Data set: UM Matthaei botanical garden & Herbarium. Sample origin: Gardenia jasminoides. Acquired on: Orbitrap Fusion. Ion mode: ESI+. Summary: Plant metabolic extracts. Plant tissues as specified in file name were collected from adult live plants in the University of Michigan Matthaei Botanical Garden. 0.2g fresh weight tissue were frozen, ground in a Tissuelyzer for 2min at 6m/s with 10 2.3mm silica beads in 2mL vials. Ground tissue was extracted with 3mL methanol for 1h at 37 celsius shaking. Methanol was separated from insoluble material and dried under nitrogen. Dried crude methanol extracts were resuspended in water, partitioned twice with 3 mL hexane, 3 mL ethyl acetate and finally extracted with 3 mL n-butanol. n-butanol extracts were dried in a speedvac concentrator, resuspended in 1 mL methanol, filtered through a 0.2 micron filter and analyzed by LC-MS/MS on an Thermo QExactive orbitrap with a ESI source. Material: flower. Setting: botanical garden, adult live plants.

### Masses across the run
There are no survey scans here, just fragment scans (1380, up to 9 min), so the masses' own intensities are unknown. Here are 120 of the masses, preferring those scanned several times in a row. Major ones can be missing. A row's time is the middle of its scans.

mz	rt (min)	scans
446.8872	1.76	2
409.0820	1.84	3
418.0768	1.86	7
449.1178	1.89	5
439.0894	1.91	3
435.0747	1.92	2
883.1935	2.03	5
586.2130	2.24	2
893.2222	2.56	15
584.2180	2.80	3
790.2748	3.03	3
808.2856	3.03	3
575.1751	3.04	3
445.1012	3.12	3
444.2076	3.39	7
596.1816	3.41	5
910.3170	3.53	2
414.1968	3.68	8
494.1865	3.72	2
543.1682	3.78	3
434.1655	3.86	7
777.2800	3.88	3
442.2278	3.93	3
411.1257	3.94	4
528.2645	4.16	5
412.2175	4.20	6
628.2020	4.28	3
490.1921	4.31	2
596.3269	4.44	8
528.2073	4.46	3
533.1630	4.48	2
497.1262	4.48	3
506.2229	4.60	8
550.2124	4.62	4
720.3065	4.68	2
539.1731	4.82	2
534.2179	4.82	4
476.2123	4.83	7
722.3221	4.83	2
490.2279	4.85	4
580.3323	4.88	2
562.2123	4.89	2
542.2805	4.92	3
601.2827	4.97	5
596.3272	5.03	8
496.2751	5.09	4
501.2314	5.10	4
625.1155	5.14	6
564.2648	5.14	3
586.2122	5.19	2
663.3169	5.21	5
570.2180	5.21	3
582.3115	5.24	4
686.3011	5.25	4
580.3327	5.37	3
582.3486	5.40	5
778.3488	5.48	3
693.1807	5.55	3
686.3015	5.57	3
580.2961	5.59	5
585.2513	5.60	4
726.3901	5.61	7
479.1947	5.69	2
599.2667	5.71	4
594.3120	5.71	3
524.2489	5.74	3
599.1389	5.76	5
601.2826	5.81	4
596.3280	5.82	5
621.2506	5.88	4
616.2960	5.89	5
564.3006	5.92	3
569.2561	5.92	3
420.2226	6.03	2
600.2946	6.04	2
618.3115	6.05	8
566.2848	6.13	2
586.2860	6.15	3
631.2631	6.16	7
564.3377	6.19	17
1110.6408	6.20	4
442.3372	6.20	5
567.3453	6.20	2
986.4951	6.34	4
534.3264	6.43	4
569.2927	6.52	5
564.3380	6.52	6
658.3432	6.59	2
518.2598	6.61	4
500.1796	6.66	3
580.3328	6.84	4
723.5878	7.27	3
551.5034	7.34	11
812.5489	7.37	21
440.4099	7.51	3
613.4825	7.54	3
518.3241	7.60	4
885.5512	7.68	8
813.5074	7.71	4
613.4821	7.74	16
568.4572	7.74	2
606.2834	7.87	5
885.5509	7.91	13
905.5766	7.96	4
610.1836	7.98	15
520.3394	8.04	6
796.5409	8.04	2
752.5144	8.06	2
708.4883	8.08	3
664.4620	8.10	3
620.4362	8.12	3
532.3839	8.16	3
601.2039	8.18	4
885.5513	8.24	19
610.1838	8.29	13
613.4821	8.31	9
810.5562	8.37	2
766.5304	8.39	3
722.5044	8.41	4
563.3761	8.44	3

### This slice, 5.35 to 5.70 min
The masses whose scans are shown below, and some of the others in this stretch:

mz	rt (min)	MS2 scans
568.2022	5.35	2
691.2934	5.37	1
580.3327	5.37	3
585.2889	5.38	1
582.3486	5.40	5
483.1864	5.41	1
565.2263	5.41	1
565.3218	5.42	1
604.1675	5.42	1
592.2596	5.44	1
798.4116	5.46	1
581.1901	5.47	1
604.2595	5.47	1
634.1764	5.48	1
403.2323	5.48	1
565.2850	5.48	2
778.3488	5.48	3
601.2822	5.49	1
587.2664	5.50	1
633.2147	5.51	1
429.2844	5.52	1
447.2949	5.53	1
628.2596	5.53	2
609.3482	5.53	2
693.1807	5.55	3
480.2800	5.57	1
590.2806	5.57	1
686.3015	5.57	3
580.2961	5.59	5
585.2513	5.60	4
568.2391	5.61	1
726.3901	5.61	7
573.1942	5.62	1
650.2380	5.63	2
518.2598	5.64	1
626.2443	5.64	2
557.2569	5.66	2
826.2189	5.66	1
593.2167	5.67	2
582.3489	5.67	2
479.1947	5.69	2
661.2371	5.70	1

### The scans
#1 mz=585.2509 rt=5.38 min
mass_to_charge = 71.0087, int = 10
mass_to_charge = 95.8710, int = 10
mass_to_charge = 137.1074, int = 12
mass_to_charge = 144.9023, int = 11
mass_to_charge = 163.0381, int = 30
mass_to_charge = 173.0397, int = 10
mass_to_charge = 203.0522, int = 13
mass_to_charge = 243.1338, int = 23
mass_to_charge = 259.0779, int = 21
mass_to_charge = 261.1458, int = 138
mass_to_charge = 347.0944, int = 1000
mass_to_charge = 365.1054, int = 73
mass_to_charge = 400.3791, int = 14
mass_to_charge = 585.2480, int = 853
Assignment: Precursor loses C12H20O10 to 261.1458. Formula: undetermined. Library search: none.

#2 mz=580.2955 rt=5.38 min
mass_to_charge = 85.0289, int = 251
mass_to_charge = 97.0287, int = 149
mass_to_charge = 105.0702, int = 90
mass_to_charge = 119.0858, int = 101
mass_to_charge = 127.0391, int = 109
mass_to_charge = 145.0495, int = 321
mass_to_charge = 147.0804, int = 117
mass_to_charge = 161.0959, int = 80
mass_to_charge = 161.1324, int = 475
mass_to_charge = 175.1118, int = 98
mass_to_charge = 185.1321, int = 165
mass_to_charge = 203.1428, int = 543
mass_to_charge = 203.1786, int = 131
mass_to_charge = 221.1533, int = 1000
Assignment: C26H46NO13+; most likely C26H42O13 as [M+NH4]+. No structure assigned. (p = 0.99).
Peak assignments:
221.1533 C14H21O2+
203.1786 C15H23+
203.1428 C14H19O+
185.1321 C14H17+
175.1118 C12H15O+
161.1324 C12H17+
161.0959 C11H13O+
147.0804 C10H11O+
145.0495 C6H9O4+
127.0391 C6H7O3+
119.0858 C9H11+
105.0702 C8H9+
97.0287 C5H5O2+
85.0289 C4H5O2+

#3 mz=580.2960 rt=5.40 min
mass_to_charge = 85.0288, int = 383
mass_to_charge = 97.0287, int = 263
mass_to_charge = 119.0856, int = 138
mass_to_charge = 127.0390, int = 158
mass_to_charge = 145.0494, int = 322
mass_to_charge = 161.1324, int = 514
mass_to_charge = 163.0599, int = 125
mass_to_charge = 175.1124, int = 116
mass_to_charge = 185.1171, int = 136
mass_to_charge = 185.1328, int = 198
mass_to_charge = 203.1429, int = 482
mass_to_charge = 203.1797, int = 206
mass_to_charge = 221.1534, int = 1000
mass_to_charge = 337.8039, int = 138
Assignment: C26H46NO13+; most likely C26H42O13 as [M+NH4]+. No structure assigned. (p = 0.99).
Peak assignments:
221.1534 C14H21O2+
203.1797 C15H23+
203.1429 C14H19O+
185.1328 C14H17+
185.1171 C10H17O3+
175.1124 C12H15O+
163.0599 C6H11O5+
161.1324 C12H17+
145.0494 C6H9O4+
127.0390 C6H7O3+
119.0856 C9H11+
97.0287 C5H5O2+
85.0288 C4H5O2+

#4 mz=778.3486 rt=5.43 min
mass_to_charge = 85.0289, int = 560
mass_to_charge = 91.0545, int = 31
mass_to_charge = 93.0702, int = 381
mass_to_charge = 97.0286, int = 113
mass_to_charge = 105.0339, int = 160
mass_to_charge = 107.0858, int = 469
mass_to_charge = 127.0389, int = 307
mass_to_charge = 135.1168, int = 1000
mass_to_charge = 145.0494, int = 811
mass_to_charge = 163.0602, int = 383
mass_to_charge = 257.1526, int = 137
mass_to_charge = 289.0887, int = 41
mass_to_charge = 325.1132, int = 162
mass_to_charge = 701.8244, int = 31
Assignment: C35H56NO18+; most likely C35H52O18 as [M+NH4]+. No structure assigned. (p = 0.95).
Peak assignments:
325.1132 C12H21O10+
163.0602 C6H11O5+
145.0494 C6H9O4+
135.1168 C10H15+
127.0389 C6H7O3+
107.0858 C8H11+
105.0339 C7H5O+
97.0286 C5H5O2+
93.0702 C7H9+
85.0289 C4H5O2+

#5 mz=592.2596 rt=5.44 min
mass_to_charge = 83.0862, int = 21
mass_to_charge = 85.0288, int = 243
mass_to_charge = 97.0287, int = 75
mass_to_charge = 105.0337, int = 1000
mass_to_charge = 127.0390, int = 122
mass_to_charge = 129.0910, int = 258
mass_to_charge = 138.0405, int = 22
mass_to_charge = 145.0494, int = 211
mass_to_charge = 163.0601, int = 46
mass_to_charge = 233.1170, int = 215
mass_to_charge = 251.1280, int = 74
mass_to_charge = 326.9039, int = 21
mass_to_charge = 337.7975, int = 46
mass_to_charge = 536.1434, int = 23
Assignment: Best ion formula, uncertain: C26H42NO14+. (p = 0.59).
Peak assignments:
251.1280 C14H19O4+
233.1170 C14H17O3+
163.0601 C6H11O5+
145.0494 C6H9O4+
129.0910 C7H13O2+
127.0390 C6H7O3+
105.0337 C7H5O+
97.0287 C5H5O2+
85.0288 C4H5O2+

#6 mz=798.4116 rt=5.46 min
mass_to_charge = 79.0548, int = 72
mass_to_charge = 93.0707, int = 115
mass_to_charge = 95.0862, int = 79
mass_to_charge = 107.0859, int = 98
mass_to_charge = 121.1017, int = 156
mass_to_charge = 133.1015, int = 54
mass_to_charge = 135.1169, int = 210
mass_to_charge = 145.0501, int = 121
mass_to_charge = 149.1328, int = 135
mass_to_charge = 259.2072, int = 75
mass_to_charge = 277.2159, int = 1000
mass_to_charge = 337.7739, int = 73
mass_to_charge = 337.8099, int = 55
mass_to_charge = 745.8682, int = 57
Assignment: Small ions: 149.1328 C11H17+, 135.1169 C10H15+, 133.1015 C10H13+, 121.1017 C9H13+, 107.0859 C8H11+, 79.0548 C6H7+. Formula: undetermined. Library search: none.

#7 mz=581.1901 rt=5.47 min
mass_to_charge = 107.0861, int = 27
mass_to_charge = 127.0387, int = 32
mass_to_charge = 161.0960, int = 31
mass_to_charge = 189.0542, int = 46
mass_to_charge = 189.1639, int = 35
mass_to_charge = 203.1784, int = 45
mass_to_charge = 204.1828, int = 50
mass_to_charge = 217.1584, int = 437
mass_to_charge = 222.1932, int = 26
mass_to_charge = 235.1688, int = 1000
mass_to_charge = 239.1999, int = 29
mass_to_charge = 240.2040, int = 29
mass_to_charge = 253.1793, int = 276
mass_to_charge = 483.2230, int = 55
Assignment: Best ion formula, uncertain: C24H37O14S+. (p = 0.70).
Peak assignments:
483.2230 C24H35O10+ loss of H2O4S
253.1793 C15H25O3+
235.1688 C15H23O2+
217.1584 C15H21O+
189.0542 C11H9O3+

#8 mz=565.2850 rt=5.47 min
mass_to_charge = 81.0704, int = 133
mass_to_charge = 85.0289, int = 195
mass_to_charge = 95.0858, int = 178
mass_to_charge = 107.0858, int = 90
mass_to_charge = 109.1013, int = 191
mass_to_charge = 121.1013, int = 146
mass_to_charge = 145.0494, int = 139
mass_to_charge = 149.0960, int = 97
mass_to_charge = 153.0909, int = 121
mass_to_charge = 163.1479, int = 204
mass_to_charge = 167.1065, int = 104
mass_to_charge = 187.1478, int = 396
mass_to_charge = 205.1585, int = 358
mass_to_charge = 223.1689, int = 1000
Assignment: The ion is C26H45O13+. (p = 0.99).
Peak assignments:
223.1689 C14H23O2+
205.1585 C14H21O+
187.1478 C14H19+
167.1065 C10H15O2+
163.1479 C12H19+
153.0909 C9H13O2+
149.0960 C10H13O+
145.0494 C6H9O4+
121.1013 C9H13+
109.1013 C8H13+
107.0858 C8H11+
95.0858 C7H11+
85.0289 C4H5O2+
81.0704 C6H9+

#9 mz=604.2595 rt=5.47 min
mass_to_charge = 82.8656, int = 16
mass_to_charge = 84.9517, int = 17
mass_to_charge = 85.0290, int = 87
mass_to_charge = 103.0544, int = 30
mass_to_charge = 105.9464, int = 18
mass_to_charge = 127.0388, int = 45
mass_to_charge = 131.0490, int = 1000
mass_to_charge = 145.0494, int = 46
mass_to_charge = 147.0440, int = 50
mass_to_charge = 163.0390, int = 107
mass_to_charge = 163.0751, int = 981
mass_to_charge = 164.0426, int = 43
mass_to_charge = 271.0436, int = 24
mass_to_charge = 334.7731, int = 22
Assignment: Best ion formula, uncertain: C27H42NO14+. (p = 0.86).
Peak assignments:
163.0751 C10H11O2+
163.0390 C9H7O3+
147.0440 C9H7O2+
145.0494 C6H9O4+
131.0490 C9H7O+
127.0388 C6H7O3+
85.0290 C4H5O2+

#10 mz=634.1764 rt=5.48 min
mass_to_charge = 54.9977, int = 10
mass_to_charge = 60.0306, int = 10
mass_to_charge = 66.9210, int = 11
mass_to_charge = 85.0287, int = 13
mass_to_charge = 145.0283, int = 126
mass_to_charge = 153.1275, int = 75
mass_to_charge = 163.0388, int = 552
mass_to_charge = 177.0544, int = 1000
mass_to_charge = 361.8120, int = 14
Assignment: The ion is C29H32NO15+. (p = 0.98).
Peak assignments:
177.0544 C10H9O3+
163.0388 C9H7O3+
153.1275 C10H17O+
145.0283 C9H5O2+

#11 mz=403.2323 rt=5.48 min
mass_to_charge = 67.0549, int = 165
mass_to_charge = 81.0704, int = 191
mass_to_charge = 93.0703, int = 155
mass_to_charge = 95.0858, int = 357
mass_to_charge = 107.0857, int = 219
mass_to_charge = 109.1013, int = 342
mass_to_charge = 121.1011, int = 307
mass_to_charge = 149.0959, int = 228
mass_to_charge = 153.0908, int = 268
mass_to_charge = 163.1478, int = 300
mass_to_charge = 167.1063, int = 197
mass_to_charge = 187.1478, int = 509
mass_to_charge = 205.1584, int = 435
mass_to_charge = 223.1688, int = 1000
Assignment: C20H35O8+; most likely C20H34O8 as [M+H]+. No structure assigned. (p = 0.72).
Peak assignments:
223.1688 C14H23O2+
205.1584 C14H21O+
187.1478 C14H19+
167.1063 C10H15O2+
163.1478 C12H19+
153.0908 C9H13O2+
149.0959 C10H13O+
121.1011 C9H13+
109.1013 C8H13+
107.0857 C8H11+
95.0858 C7H11+
93.0703 C7H9+
81.0704 C6H9+
67.0549 C5H7+

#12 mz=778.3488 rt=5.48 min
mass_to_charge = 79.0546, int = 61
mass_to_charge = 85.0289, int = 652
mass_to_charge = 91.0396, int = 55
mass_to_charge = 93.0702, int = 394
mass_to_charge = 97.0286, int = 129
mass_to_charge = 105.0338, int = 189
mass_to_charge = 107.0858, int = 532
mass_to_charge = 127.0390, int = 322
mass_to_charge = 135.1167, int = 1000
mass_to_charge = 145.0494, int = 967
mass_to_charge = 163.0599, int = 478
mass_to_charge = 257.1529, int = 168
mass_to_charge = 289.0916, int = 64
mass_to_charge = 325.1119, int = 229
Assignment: C35H56NO18+; most likely C35H52O18 as [M+NH4]+. No structure assigned. (p = 0.95).
Peak assignments:
325.1119 C12H21O10+
289.0916 C12H17O8+
257.1529 C17H21O2+
163.0599 C6H11O5+
145.0494 C6H9O4+
135.1167 C10H15+
127.0390 C6H7O3+
107.0858 C8H11+
105.0338 C7H5O+
97.0286 C5H5O2+
93.0702 C7H9+
91.0396 C3H7O3+
85.0289 C4H5O2+
79.0546 C6H7+

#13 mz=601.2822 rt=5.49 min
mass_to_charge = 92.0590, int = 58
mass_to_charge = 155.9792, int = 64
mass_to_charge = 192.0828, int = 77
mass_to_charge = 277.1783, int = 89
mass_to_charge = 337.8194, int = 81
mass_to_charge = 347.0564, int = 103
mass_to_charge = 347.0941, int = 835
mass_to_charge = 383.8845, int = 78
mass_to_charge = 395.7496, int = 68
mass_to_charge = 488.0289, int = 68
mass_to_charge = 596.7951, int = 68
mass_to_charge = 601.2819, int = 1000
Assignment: Best ion formula, uncertain: C27H46NaO13+. (p = 0.52).
Ranked candidates for C27H46O13 [M+Na]+:
0.14 CCC1CC1CC1CC1CC(O)C(CC)C(=O)OCC1OC(OC2OC(CO)C(O)C(O)C2O)C(O)C(O)C1O
0.86 something else
Peak assignments:
601.2819 C27H46NaO13+ (precursor)
347.0941 C12H20NaO10+
277.1783 C15H26NaO3+

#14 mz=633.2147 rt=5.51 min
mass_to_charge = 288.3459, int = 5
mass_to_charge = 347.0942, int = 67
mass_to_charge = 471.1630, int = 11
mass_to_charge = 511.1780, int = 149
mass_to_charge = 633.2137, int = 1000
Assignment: C29H38NaO14+; most likely C29H38O14 as [M+Na]+. No structure assigned. (p = 0.74).
Peak assignments:
633.2137 C29H38NaO14+ (precursor)
511.1780 C22H32NaO12+
471.1630 C23H28NaO9+
347.0942 C12H20NaO10+

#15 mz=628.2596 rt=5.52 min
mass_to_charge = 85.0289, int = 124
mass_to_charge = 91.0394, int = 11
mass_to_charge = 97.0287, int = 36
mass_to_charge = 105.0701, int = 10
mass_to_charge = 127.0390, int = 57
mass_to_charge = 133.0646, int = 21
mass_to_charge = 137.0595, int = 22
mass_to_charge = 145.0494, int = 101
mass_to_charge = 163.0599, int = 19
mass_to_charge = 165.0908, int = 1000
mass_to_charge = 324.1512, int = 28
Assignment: Appears at about the same time as scan 14, and the two masses fit one molecule, C29H38O14, as [M+Na]+ there and [M+NH4]+ here. So this ion is probably C29H42NO14+.
Peak assignments:
165.0908 C10H13O2+
145.0494 C6H9O4+
127.0390 C6H7O3+
85.0289 C4H5O2+

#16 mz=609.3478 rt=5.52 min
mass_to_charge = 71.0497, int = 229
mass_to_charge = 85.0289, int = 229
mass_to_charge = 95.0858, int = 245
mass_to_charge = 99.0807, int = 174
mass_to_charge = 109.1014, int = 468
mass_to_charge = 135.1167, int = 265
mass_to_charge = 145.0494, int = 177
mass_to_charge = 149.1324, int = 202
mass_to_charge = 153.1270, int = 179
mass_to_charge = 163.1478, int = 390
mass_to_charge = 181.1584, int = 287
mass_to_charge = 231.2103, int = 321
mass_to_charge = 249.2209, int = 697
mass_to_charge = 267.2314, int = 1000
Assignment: The ion is C29H53O13+. (p = 0.96).
Peak assignments:
267.2314 C17H31O2+
249.2209 C17H29O+
231.2103 C17H27+
181.1584 C12H21O+
163.1478 C12H19+
153.1270 C10H17O+
149.1324 C11H17+
145.0494 C6H9O4+
135.1167 C10H15+
109.1014 C8H13+
99.0807 C6H11O+
95.0858 C7H11+
85.0289 C4H5O2+
71.0497 C4H7O+

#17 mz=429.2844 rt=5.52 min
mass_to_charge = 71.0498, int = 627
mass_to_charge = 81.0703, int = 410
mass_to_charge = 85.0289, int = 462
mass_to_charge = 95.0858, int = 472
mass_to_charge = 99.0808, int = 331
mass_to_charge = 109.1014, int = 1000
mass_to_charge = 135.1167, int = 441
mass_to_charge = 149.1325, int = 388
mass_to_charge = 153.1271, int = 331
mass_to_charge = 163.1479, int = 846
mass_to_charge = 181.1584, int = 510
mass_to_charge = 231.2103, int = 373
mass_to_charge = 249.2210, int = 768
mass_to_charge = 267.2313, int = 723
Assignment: Best ion formula, uncertain: C23H41O7+. (p = 0.75).
Peak assignments:
267.2313 C17H31O2+
249.2210 C17H29O+
231.2103 C17H27+
181.1584 C12H21O+
163.1479 C12H19+
153.1271 C10H17O+
149.1325 C11H17+
135.1167 C10H15+
109.1014 C8H13+
99.0808 C6H11O+
95.0858 C7H11+
85.0289 C4H5O2+
81.0703 C6H9+
71.0498 C4H7O+

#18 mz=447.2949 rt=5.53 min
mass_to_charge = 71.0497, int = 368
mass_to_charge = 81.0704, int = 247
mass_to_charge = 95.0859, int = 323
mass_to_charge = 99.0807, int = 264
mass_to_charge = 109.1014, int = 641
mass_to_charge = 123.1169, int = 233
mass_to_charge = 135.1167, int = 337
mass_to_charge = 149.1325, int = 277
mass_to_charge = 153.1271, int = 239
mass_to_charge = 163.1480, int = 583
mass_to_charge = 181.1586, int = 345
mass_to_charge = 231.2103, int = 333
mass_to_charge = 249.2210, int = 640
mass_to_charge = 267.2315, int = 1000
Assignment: C23H43O8+; most likely C23H42O8 as [M+H]+. No structure assigned. (p = 0.76).
Peak assignments:
267.2315 C17H31O2+
249.2210 C17H29O+
231.2103 C17H27+
181.1586 C12H21O+
163.1480 C12H19+
153.1271 C10H17O+
149.1325 C11H17+
135.1167 C10H15+
123.1169 C9H15+
109.1014 C8H13+
99.0807 C6H11O+
95.0859 C7H11+
81.0704 C6H9+
71.0497 C4H7O+

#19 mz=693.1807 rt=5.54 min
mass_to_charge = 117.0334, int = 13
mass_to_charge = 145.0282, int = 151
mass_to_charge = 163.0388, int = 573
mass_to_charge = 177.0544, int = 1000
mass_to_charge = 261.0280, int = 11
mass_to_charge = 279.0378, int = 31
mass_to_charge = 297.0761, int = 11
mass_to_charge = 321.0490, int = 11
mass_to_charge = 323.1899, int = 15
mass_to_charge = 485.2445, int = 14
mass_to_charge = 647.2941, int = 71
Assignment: Tentatively COc1cc(C=CC(=O)OC2C(OC(=O)C=Cc3ccc(O)c(O)c3)CC(O)(C(=O)O)CC2OC(=O)C=Cc2ccc(O)c(O)c2)ccc1O or a related isomer (C35H32O15, [M+H]+). (p = 0.53).
Ranked candidates for C35H32O15 [M+H]+:
0.36 COc1cc(C=CC(=O)OC2C(OC(=O)C=Cc3ccc(O)c(O)c3)CC(O)(C(=O)O)CC2OC(=O)C=Cc2ccc(O)c(O)c2)ccc1O
0.09 COc1cc(C=CC(=O)OC2CC(O)(C(=O)O)CC(OC(=O)C=Cc3ccc(O)c(O)c3)C2OC(=O)C=Cc2ccc(O)c(O)c2)ccc1O (in silico)
0.55 something else
Peak assignments:
177.0544 C10H9O3+
163.0388 C9H7O3+
145.0282 C9H5O2+

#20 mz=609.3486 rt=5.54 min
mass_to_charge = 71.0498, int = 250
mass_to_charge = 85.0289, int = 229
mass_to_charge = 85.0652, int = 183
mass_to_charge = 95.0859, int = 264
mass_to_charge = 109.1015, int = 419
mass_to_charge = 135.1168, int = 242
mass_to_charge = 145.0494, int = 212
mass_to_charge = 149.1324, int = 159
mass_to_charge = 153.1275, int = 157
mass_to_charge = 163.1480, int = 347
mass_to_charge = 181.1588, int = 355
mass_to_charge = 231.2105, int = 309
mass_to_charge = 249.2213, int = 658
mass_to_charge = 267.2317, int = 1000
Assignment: The ion is C29H53O13+. (p = 0.96).
Peak assignments:
267.2317 C17H31O2+
249.2213 C17H29O+
231.2105 C17H27+
181.1588 C12H21O+
163.1480 C12H19+
153.1275 C10H17O+
149.1324 C11H17+
145.0494 C6H9O4+
135.1168 C10H15+
109.1015 C8H13+
95.0859 C7H11+
85.0652 C5H9O+
85.0289 C4H5O2+
71.0498 C4H7O+

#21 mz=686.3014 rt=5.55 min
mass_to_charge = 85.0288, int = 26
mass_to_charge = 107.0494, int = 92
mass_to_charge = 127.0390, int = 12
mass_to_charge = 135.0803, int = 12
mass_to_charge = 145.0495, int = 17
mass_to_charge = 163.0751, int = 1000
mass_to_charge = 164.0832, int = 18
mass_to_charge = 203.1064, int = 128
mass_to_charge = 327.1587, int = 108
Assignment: C32H48NO15+; most likely C32H44O15 as [M+NH4]+. No structure assigned. (p = 0.99).
Ranked candidates for C32H44O15 [M+NH4]+:
0.10 CC=Cc1ccc(OC(C)C(OC2OC(CO)C(O)C(O)C2O)c2ccc(OC3OC(CO)C(O)C(O)C3O)c(OC)c2)c(OC)c1 (in silico)
0.90 something else
Peak assignments:
327.1587 C20H23O4+
203.1064 C13H15O2+
163.0751 C10H11O2+
107.0494 C7H7O+

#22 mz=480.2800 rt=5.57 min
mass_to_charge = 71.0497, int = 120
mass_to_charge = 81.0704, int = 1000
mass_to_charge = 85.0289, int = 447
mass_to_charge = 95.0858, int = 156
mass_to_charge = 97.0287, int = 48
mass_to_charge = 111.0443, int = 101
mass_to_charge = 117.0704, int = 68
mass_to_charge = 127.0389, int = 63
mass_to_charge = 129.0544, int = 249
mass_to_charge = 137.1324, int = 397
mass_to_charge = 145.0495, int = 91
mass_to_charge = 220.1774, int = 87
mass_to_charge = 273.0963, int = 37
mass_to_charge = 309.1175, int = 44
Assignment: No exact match. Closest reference: Linalyl beta-vicianoside, C=CC(C)(CCC=C(C)C)OC1OC(COC2OCC(O)C(O)C2O)C(O)C(O)C1O ([M+NH4]+ 466.2647), shifted by +14.0157 (+CH2). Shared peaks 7, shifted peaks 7. That gives C22H38O10 ([M+NH4]+). Most simply one more CH2 (methylated form or homolog), position undetermined. The link is tentative.
Peak assignments:
309.1175 C12H21O9+
145.0495 C6H9O4+
137.1324 C10H17+
129.0544 C6H9O3+
127.0389 C6H7O3+
111.0443 C6H7O2+
97.0287 C5H5O2+
95.0858 C7H11+
85.0289 C4H5O2+
81.0704 C6H9+
71.0497 C4H7O+

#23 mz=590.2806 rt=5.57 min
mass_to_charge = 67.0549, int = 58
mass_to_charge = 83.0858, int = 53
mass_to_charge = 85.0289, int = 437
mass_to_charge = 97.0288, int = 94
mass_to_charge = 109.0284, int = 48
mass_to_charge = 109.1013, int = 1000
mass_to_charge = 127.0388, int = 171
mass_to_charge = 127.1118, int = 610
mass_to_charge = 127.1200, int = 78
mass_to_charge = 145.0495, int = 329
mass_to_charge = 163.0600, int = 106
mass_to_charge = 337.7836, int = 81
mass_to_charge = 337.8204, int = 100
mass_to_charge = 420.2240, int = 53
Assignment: C27H44NO13+; most likely C27H40O13 as [M+NH4]+. No structure assigned. (p = 0.75).
Peak assignments:
420.2240 C19H34NO9+
163.0600 C6H11O5+
145.0495 C6H9O4+
127.1118 C8H15O+
127.0388 C6H7O3+
109.1013 C8H13+
109.0284 C6H5O2+
97.0288 C5H5O2+
85.0289 C4H5O2+
83.0858 C6H11+
67.0549 C5H7+

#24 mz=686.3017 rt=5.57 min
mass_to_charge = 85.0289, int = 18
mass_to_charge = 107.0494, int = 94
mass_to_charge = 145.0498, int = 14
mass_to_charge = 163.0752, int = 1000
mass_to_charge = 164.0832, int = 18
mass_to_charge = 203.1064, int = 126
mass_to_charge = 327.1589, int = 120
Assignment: C32H48NO15+; most likely C32H44O15 as [M+NH4]+. No structure assigned. (p = 0.99).
Ranked candidates for C32H44O15 [M+NH4]+:
0.10 CC=Cc1ccc(OC(C)C(OC2OC(CO)C(O)C(O)C2O)c2ccc(OC3OC(CO)C(O)C(O)C3O)c(OC)c2)c(OC)c1 (in silico)
0.90 something else
Peak assignments:
327.1589 C20H23O4+
203.1064 C13H15O2+
163.0752 C10H11O2+
107.0494 C7H7O+

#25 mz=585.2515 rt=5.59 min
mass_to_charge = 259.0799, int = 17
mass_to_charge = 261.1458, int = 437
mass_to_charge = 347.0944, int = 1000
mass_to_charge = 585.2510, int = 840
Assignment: This mass peaks at the same time as that of scan 2, and together they fit one molecule, C26H42O13, as [M+NH4]+ there and [M+Na]+ here. The ion is then C26H42NaO13+.
Peak assignments:
585.2510 C26H42NaO13+ (precursor)
347.0944 C12H20NaO10+
261.1458 C14H22NaO3+

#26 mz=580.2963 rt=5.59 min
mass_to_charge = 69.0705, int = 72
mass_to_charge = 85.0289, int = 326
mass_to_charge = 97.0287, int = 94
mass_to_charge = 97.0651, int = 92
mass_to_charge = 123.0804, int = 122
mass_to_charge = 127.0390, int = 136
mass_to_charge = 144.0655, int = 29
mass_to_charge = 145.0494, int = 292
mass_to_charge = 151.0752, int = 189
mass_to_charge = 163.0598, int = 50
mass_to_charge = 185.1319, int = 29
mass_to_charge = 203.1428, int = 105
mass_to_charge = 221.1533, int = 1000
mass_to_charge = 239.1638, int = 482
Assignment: C26H46NO13+; most likely C26H42O13 as [M+NH4]+. No structure assigned. (p = 0.99).
Peak assignments:
239.1638 C14H23O3+
221.1533 C14H21O2+
203.1428 C14H19O+
163.0598 C6H11O5+
151.0752 C9H11O2+
145.0494 C6H9O4+
127.0390 C6H7O3+
123.0804 C8H11O+
97.0651 C6H9O+
97.0287 C5H5O2+
85.0289 C4H5O2+
69.0705 C5H9+

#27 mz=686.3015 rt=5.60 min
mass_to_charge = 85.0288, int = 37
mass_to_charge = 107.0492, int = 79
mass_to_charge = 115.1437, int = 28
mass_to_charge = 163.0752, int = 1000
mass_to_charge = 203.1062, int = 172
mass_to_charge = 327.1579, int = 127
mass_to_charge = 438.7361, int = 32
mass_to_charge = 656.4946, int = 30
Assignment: C32H48NO15+; most likely C32H44O15 as [M+NH4]+. No structure assigned. (p = 0.99).
Ranked candidates for C32H44O15 [M+NH4]+:
0.10 CC=Cc1ccc(OC(C)C(OC2OC(CO)C(O)C(O)C2O)c2ccc(OC3OC(CO)C(O)C(O)C3O)c(OC)c2)c(OC)c1 (in silico)
0.90 something else
Peak assignments:
203.1062 C13H15O2+
163.0752 C10H11O2+
107.0492 C7H7O+

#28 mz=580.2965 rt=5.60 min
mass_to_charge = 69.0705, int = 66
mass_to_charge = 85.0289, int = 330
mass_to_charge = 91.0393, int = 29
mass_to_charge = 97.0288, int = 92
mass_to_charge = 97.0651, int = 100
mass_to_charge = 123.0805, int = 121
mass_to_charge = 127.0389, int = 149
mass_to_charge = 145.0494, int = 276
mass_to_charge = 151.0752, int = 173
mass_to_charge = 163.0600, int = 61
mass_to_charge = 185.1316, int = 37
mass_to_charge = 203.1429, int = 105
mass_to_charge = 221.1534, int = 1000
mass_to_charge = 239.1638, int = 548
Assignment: C26H46NO13+; most likely C26H42O13 as [M+NH4]+. No structure assigned. (p = 0.99).
Peak assignments:
239.1638 C14H23O3+
221.1534 C14H21O2+
203.1429 C14H19O+
163.0600 C6H11O5+
151.0752 C9H11O2+
145.0494 C6H9O4+
127.0389 C6H7O3+
123.0805 C8H11O+
97.0651 C6H9O+
97.0288 C5H5O2+
85.0289 C4H5O2+
69.0705 C5H9+

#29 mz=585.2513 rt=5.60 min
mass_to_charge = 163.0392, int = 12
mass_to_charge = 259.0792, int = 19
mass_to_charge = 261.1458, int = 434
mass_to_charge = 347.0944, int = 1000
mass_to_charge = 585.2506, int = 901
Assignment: This mass peaks at the same time as that of scan 2, and the two masses fit one molecule, C26H42O13, as [M+NH4]+ there and [M+Na]+ here. That would make the ion C26H42NaO13+.
Peak assignments:
585.2506 C26H42NaO13+ (precursor)
347.0944 C12H20NaO10+
261.1458 C14H22NaO3+

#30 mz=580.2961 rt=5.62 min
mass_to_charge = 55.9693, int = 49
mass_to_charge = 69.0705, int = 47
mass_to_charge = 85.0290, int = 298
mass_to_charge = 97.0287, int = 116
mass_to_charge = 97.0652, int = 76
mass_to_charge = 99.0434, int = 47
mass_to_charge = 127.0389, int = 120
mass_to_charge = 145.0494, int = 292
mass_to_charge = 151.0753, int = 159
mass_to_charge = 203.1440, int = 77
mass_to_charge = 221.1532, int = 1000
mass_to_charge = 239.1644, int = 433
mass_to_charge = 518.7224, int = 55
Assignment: C26H46NO13+; most likely C26H42O13 as [M+NH4]+. No structure assigned. (p = 0.99).
Peak assignments:
239.1644 C14H23O3+
221.1532 C14H21O2+
203.1440 C14H19O+
151.0753 C9H11O2+
145.0494 C6H9O4+
127.0389 C6H7O3+
99.0434 C5H7O2+
97.0652 C6H9O+
97.0287 C5H5O2+
85.0290 C4H5O2+
69.0705 C5H9+

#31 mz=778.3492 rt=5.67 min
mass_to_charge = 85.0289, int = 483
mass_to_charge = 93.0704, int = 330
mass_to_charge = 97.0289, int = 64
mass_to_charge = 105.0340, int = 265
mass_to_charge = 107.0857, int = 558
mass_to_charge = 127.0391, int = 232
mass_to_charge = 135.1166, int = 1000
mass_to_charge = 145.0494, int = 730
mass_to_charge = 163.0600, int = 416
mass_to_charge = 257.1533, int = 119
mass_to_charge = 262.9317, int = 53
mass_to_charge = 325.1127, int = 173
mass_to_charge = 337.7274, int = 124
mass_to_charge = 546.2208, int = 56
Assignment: C35H56NO18+; most likely C35H52O18 as [M+NH4]+. No structure assigned. (p = 0.95).
Peak assignments:
325.1127 C12H21O10+
257.1533 C17H21O2+
163.0600 C6H11O5+
145.0494 C6H9O4+
135.1166 C10H15+
127.0391 C6H7O3+
107.0857 C8H11+
105.0340 C7H5O+
97.0289 C5H5O2+
93.0704 C7H9+
85.0289 C4H5O2+

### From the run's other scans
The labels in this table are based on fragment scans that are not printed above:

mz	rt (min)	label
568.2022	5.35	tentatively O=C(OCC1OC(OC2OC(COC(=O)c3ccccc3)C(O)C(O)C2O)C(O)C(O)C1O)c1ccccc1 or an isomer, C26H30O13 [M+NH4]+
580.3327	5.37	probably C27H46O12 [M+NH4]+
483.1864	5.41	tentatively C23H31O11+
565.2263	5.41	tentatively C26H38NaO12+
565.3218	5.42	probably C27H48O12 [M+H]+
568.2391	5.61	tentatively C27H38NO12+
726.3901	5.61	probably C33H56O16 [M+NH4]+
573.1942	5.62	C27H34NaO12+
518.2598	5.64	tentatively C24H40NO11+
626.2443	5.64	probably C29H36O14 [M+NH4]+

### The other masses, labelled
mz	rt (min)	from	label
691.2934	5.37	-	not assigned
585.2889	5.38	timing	probably [M+Na]+ of the molecule that gives 580.3327 (C27H46O12)
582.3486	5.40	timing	probably [M+NH4]+ of the molecule that gives 565.3218 (C27H48O12)
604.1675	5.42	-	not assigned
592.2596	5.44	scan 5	tentatively C26H42NO14+
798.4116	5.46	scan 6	not assigned
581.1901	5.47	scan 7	tentatively C24H37O14S+
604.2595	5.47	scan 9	tentatively C27H42NO14+
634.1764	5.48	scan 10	C29H32NO15+
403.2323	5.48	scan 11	probably C20H34O8 [M+H]+
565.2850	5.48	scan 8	C26H45O13+
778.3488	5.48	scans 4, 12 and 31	probably C35H52O18 [M+NH4]+
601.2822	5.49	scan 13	tentatively C27H46NaO13+
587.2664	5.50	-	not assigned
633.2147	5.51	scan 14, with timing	probably [M+Na]+ of the molecule that gives 628.2596 (C29H38O14)
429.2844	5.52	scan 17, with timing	probably [M+H-H2O]+ of the molecule that gives 447.2949 (C23H42O8)
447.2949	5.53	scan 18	probably C23H42O8 [M+H]+
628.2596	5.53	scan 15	probably C29H38O14 [M+NH4]+
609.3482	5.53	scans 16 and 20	C29H53O13+
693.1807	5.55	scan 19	tentatively COc1cc(C=CC(=O)OC2C(OC(=O)C=Cc3ccc(O)c(O)c3)CC(O)(C(=O)O)CC2OC(=O)C=Cc2ccc(O)c(O)c2)ccc1O or an isomer, C35H32O15 [M+H]+
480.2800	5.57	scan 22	probably C22H38O10 [M+NH4]+
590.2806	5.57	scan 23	probably C27H40O13 [M+NH4]+
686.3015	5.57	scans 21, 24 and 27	probably C32H44O15 [M+NH4]+
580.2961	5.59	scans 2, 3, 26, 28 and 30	probably C26H42O13 [M+NH4]+
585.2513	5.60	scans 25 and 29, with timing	probably [M+Na]+ of the molecule that gives 580.2961 (C26H42O13)
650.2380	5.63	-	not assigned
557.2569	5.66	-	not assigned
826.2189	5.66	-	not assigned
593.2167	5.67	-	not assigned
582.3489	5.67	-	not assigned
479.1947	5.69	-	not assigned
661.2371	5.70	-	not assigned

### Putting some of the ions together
- At 5.37 min, 2 masses probably come from one molecule, C27H46O12: 580.3327 [M+NH4]+ and 585.2889 [M+Na]+.
- At 5.42 min, 2 masses probably come from one molecule, C27H48O12: 565.3218 [M+H]+ and 582.3486 [M+NH4]+.
- At 5.53 min, 2 masses probably come from one molecule, C23H42O8: 447.2949 [M+H]+ and 429.2844 [M+H-H2O]+.
- At 5.53 min, 2 masses probably come from one molecule, C29H38O14: 628.2596 [M+NH4]+ and 633.2147 [M+Na]+.
- At 5.59 min, 2 masses probably come from one molecule, C26H42O13: 580.2961 [M+NH4]+ and 585.2513 [M+Na]+.